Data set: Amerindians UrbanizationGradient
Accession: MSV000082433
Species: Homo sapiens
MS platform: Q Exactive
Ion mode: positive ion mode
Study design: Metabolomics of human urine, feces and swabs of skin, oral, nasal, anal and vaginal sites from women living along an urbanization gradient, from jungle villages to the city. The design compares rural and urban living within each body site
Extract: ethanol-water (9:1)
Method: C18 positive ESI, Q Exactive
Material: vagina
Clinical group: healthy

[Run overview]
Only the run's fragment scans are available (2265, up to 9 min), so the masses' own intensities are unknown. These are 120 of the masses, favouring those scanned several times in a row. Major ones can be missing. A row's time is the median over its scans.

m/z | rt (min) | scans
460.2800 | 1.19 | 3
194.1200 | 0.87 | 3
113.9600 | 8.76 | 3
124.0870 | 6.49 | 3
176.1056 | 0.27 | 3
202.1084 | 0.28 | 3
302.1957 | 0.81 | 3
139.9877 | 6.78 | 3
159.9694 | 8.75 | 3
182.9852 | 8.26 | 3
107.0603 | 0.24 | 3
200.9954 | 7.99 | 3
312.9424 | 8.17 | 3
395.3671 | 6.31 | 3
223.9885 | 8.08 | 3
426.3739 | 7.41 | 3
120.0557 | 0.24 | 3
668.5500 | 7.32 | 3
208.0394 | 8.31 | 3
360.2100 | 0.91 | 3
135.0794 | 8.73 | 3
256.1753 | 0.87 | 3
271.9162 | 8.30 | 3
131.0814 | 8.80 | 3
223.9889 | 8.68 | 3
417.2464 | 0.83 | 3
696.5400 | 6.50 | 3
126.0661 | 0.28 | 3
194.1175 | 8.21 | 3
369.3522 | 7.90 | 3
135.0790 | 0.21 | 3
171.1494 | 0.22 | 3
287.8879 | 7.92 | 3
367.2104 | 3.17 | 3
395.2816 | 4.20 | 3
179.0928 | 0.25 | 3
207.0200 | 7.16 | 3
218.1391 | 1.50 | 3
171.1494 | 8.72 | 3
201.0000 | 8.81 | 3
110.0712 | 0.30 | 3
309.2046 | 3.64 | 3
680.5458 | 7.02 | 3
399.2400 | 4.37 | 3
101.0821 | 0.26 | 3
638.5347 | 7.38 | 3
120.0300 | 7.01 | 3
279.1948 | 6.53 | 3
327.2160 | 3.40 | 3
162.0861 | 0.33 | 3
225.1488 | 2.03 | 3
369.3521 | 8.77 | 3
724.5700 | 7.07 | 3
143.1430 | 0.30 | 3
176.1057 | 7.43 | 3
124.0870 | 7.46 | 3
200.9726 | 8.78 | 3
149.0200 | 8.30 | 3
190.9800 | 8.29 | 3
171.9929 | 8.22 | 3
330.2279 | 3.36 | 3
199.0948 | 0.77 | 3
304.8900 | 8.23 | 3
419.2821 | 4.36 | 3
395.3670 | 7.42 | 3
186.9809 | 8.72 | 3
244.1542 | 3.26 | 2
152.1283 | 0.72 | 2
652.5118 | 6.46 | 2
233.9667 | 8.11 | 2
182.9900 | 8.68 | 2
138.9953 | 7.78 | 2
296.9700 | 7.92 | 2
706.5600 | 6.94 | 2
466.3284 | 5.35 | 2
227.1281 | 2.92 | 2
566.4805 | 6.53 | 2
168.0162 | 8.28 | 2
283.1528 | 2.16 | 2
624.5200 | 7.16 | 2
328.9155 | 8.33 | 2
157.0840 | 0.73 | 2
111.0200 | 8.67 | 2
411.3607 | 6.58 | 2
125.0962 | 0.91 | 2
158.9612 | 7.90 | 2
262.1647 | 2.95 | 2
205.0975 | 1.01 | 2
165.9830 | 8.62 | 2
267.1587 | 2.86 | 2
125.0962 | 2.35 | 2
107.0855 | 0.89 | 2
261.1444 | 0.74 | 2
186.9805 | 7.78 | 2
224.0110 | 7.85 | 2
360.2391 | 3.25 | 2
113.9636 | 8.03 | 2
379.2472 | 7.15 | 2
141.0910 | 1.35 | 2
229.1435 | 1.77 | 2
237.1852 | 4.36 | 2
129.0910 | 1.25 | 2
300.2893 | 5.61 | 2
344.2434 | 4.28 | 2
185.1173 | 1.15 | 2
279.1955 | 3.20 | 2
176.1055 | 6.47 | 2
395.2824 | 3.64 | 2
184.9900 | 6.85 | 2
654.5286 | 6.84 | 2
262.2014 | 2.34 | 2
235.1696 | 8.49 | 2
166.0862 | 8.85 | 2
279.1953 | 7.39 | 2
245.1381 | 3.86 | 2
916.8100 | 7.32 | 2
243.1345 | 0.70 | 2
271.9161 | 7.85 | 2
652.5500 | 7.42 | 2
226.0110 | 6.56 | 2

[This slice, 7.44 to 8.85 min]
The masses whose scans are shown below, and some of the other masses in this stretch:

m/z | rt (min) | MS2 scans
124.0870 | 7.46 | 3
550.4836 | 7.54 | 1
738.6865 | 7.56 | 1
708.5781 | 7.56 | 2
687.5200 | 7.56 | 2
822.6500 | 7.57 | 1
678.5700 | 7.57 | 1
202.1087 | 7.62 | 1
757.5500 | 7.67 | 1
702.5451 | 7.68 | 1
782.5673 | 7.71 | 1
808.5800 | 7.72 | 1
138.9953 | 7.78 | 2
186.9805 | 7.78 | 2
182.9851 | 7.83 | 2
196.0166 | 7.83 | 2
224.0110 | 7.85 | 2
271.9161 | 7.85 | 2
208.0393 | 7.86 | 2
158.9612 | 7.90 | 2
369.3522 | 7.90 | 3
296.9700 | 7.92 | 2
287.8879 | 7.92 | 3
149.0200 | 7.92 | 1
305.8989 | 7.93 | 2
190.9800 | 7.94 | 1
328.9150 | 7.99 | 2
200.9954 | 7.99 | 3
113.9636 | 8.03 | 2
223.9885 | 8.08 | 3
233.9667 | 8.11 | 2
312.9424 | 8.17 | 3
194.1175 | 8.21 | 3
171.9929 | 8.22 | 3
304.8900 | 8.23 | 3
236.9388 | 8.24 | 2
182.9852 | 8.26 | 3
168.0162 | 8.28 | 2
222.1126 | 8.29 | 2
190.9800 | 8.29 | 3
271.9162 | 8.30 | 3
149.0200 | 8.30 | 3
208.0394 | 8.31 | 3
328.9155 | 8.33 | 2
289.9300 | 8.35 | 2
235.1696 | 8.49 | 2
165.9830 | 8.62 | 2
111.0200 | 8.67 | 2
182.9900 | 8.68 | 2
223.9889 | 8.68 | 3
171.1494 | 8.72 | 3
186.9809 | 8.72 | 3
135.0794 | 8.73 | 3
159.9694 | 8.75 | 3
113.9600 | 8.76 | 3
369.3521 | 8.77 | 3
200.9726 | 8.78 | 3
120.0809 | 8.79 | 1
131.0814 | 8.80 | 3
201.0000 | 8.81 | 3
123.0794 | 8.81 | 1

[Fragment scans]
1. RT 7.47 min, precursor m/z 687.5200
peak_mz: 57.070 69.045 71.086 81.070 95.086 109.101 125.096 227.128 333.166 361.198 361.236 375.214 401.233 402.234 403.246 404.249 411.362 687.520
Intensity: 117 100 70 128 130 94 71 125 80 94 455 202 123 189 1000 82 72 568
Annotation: Small ions: 109.101 C8H13+, 95.086 C7H11+, 81.070 C6H9+, 71.086 C5H11+, 69.045 C3H5N2+, 57.070 C4H9+.

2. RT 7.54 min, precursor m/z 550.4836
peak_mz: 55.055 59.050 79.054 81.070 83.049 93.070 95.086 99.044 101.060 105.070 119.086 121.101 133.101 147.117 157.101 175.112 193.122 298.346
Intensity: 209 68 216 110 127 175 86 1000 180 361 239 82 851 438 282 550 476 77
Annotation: Best ion formula, uncertain: C34H64NO4+. Another ion of the same compound would help confirm this. Confidence 0.74.
Assigned peaks: m/z 55.055 C4H7+; m/z 59.050 C3H7O+; m/z 79.054 C6H7+; m/z 81.070 C6H9+; m/z 83.049 C5H7O+; m/z 93.070 C7H9+; m/z 95.086 C7H11+; m/z 99.044 C5H7O2+; m/z 101.060 C5H9O2+; m/z 105.070 C8H9+; m/z 119.086 C9H11+; m/z 147.117 C11H15+; m/z 157.101 C12H13+; m/z 175.112 C12H15O+; m/z 193.122 C12H17O2+; m/z 298.346 C20H44N+

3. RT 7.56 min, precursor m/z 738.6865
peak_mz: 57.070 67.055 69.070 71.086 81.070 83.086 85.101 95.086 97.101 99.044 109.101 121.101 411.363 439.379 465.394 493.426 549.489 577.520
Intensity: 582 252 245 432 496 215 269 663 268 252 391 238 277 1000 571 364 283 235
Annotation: Small ions: 109.101 C8H13+, 97.101 C7H13+, 95.086 C7H11+, 85.101 C6H13+, 83.086 C6H11+, 81.070 C6H9+, 71.086 C5H11+, 69.070 C5H9+, 67.055 C5H7+, 57.070 C4H9+.

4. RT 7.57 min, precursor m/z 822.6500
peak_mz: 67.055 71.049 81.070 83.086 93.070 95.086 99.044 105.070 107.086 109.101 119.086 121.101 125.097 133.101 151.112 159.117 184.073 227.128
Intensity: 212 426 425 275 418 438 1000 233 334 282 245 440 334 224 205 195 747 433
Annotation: Small ions: 159.117 C12H15+, 151.112 C10H15O+, 119.086 C9H11+, 109.101 C8H13+, 107.086 C8H11+, 105.070 C8H9+, 99.044 C5H7O2+, 95.086 C7H11+, 93.070 C7H9+, 83.086 C6H11+, 81.070 C6H9+, 71.049 C4H7O+, 67.055 C5H7+.

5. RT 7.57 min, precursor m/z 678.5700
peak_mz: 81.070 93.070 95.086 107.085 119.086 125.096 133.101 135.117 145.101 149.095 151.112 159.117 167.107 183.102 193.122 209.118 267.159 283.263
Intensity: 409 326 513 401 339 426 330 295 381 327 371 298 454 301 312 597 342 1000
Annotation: Formula candidates: C41H76NO6+, score 0.16. Small ions: 159.117 C12H15+, 151.112 C10H15O+, 145.101 C11H13+, 135.117 C10H15+, 119.086 C9H11+, 107.085 C8H11+, 95.086 C7H11+, 93.070 C7H9+, 81.070 C6H9+.

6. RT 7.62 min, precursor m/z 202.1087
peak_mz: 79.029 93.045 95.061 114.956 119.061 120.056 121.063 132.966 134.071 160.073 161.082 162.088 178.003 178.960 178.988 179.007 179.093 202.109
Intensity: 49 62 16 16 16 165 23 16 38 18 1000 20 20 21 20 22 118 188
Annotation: Ion formula C10H12N5+; adduct and structure open. Confidence 1.00.
Assigned peaks: m/z 79.029 C4H3N2+; m/z 93.045 C5H5N2+; m/z 120.056 C6H6N3+ (C4H6N2 lost); m/z 161.082 C8H9N4+ (C2H3N lost); m/z 202.109 precursor

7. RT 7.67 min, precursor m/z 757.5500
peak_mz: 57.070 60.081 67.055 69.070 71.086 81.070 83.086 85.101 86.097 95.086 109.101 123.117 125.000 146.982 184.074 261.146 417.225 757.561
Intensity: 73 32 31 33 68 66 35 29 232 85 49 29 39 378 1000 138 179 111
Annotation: Best ion formula, uncertain: C41H78N2O8P+.
Assigned peaks: m/z 57.070 C4H9+; m/z 71.086 C5H11+; m/z 81.070 C6H9+; m/z 86.097 C5H12N+; m/z 95.086 C7H11+; m/z 109.101 C8H13+; m/z 184.074 C5H15NO4P+; m/z 261.146 C11H21N2O5+

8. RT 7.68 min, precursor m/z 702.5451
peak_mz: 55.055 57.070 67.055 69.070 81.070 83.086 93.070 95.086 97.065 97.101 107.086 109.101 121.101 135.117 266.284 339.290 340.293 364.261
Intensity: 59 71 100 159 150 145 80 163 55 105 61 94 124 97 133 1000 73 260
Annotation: Ion formula C39H77NO7P+; adduct and structure open. Confidence 0.99.
Assigned peaks: m/z 55.055 C4H7+; m/z 57.070 C4H9+; m/z 67.055 C5H7+; m/z 69.070 C5H9+; m/z 81.070 C6H9+; m/z 83.086 C6H11+; m/z 93.070 C7H9+; m/z 95.086 C7H11+; m/z 97.065 C6H9O+; m/z 97.101 C7H13+; m/z 107.086 C8H11+; m/z 109.101 C8H13+; m/z 135.117 C10H15+; m/z 266.284 C18H36N+; m/z 339.290 C21H39O3+; m/z 364.261 C18H39NO4P+

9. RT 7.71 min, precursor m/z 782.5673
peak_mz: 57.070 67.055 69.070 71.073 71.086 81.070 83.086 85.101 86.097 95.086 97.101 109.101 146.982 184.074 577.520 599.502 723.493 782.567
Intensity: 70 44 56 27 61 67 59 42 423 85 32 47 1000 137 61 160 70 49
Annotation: [M+Na]+ of PC 34:1, C42H82NO8P. Confidence 0.93.
Assigned peaks: m/z 57.070 C4H9+; m/z 67.055 C5H7+; m/z 69.070 C5H9+; m/z 71.086 C5H11+; m/z 81.070 C6H9+; m/z 83.086 C6H11+; m/z 85.101 C6H13+; m/z 86.097 C5H12N+; m/z 95.086 C7H11+; m/z 109.101 C8H13+; m/z 146.982 C2H5NaO4P+; m/z 723.493 C39H73NaO8P+ (C3H9N lost); m/z 782.567 precursor

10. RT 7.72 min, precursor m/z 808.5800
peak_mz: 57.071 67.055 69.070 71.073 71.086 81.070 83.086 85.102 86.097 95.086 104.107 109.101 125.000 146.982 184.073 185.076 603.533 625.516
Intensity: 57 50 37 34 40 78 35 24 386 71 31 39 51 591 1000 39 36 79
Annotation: Best ion formula, uncertain: C44H84NNaO8P+. Confidence 0.52.
Assigned peaks: m/z 57.071 C4H9+; m/z 67.055 C5H7+; m/z 81.070 C6H9+; m/z 86.097 C5H12N+; m/z 95.086 C7H11+; m/z 146.982 C2H5NaO4P+

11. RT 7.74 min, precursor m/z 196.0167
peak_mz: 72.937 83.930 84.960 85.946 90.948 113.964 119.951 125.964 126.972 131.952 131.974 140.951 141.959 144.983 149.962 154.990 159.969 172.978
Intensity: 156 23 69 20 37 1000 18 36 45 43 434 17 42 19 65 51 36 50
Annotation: Reads as inorganic or metal-containing ion. Confidence 0.80.

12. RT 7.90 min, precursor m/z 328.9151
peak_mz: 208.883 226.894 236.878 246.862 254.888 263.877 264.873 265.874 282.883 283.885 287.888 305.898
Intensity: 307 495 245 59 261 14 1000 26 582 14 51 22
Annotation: Reads as inorganic or metal-containing ion. Confidence 0.80.

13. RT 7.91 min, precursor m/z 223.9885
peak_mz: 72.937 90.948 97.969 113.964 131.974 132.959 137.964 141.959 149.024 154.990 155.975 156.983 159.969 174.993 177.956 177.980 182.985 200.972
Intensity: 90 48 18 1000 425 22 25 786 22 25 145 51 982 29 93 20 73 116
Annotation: Reads as inorganic or metal-containing ion. Confidence 0.80.

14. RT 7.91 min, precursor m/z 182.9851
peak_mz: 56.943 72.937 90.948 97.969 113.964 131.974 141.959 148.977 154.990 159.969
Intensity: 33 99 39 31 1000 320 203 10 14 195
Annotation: Reads as inorganic or metal-containing ion. Confidence 0.80.

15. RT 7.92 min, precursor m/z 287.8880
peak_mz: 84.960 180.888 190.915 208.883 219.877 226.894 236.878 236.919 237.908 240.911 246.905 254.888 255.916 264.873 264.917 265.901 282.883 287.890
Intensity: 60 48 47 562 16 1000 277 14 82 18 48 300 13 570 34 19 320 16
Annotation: Reads as inorganic or metal-containing ion. Confidence 0.80.

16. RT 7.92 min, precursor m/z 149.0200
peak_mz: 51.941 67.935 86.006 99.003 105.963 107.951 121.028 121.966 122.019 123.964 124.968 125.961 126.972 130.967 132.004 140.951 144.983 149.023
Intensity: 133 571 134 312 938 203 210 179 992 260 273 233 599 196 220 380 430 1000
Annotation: Reads as inorganic or metal-containing ion. Confidence 0.80.

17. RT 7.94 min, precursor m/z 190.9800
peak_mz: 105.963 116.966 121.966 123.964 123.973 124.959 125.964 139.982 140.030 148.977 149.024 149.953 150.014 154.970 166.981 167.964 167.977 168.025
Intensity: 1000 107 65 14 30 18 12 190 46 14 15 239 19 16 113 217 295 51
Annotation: Reads as inorganic or metal-containing ion. Confidence 0.80.

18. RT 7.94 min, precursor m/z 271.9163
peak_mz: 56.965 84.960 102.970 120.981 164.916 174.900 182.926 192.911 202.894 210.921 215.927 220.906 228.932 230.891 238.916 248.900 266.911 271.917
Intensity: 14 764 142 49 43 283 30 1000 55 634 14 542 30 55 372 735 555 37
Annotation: Reads as inorganic or metal-containing ion. Confidence 0.80.

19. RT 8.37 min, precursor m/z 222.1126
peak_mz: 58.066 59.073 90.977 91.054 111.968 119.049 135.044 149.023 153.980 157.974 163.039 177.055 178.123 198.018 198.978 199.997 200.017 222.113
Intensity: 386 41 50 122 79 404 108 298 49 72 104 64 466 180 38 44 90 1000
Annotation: Ion formula C12H16NO3+; adduct and structure open. Confidence 1.00.
Assigned peaks: m/z 58.066 C3H8N+; m/z 91.054 C7H7+; m/z 119.049 C8H7O+; m/z 135.044 C8H7O2+ (C4H9NO lost); m/z 149.023 C8H5O3+ (C4H11N lost); m/z 163.039 C9H7O3+ (C3H9N lost); m/z 177.055 C10H9O3+ (C2H7N lost); m/z 178.123 C11H16NO+ (CO2 lost); m/z 222.113 precursor
Ranked candidates for C12H16NO3 [M]+: C[N+](C)(C)CC(=O)c1ccc(C(=O)O)cc1 (in silico) (0.09); C[N+](C)(C)C(C(=O)O)C(=O)c1ccccc1 (in silico) (0.07); other (0.84)

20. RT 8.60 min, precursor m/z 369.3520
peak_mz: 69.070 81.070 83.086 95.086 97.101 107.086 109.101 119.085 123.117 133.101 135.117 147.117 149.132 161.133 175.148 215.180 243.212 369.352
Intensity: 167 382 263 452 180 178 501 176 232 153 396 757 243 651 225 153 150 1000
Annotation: Ion formula C27H45+; adduct and structure open. Confidence 1.00.
Assigned peaks: m/z 69.070 C5H9+; m/z 81.070 C6H9+; m/z 83.086 C6H11+; m/z 95.086 C7H11+; m/z 97.101 C7H13+; m/z 107.086 C8H11+; m/z 109.101 C8H13+; m/z 119.085 C9H11+; m/z 123.117 C9H15+; m/z 135.117 C10H15+; m/z 147.117 C11H15+; m/z 149.132 C11H17+; m/z 161.133 C12H17+; m/z 175.148 C13H19+; m/z 215.180 C16H23+; m/z 243.212 C18H27+; m/z 369.352 precursor

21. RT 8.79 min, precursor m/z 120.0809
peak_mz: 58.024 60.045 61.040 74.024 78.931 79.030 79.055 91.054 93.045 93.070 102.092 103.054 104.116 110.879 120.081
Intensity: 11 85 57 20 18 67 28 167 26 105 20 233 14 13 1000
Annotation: Ion formula C8H10N+; adduct and structure open. Confidence 1.00.
Assigned peaks: m/z 79.055 C6H7+ (C2H3N lost); m/z 91.054 C7H7+ (CH3N lost); m/z 93.070 C7H9+ (HCN lost); m/z 103.054 C8H7+ (NH3 lost); m/z 120.081 precursor

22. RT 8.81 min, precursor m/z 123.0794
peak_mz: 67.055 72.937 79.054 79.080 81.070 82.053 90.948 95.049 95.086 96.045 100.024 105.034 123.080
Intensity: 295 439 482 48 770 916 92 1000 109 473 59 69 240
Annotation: Mass differences fit CO to 95.086, C2H4 to 95.049. Small ions: 95.086 C7H11+, 95.049 C6H7O+, 81.070 C6H9+, 79.054 C6H7+, 67.055 C5H7+.

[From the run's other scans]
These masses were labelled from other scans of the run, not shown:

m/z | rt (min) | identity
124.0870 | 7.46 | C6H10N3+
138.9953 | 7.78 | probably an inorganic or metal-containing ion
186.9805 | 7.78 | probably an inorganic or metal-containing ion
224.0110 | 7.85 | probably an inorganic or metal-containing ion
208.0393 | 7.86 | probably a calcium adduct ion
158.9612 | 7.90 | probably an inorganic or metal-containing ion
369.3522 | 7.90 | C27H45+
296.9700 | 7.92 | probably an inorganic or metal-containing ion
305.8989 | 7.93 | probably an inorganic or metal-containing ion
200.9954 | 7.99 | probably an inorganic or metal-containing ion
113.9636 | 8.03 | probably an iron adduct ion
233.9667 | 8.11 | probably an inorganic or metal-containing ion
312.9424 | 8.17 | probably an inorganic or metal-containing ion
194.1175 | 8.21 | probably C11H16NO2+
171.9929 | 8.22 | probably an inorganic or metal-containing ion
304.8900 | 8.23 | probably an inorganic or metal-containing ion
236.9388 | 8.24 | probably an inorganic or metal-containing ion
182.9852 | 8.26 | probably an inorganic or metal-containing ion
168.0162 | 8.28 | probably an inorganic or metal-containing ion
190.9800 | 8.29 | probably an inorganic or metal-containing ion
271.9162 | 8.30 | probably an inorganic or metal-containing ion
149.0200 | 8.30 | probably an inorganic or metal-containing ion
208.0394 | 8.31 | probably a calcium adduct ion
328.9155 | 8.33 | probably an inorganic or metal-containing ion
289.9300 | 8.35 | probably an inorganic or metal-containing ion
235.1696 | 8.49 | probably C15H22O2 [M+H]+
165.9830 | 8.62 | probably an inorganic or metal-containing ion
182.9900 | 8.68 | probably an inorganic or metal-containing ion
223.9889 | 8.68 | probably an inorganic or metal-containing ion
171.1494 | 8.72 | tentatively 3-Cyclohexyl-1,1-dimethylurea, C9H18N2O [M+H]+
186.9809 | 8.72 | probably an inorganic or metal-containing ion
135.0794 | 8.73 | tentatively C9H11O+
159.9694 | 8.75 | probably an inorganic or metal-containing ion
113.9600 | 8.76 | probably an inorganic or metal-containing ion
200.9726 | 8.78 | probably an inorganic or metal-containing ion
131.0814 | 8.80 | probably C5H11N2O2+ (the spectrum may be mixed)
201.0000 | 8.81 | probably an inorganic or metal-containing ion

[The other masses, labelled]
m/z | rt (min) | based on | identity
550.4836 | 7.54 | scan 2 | tentatively C34H64NO4+
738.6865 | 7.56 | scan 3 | unlabelled
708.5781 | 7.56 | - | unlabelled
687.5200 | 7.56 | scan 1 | unlabelled
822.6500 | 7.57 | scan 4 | unlabelled
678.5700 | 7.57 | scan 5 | unlabelled
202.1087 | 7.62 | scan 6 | C10H12N5+
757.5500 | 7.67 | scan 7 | tentatively C41H78N2O8P+
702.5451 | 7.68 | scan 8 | C39H77NO7P+
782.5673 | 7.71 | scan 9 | PC 34:1, C42H82NO8P [M+Na]+
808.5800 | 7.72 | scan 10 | tentatively C44H84NNaO8P+
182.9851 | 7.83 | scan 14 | probably an inorganic or metal-containing ion
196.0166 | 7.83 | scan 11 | probably an inorganic or metal-containing ion
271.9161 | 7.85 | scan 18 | probably an inorganic or metal-containing ion
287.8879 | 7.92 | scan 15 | probably an inorganic or metal-containing ion
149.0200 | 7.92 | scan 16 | probably an inorganic or metal-containing ion
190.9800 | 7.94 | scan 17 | probably an inorganic or metal-containing ion
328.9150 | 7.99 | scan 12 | probably an inorganic or metal-containing ion
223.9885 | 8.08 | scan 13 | probably an inorganic or metal-containing ion
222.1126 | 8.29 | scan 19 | C12H16NO3+
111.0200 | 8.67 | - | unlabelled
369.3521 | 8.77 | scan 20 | C27H45+
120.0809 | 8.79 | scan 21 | C8H10N+
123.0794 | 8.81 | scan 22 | unlabelled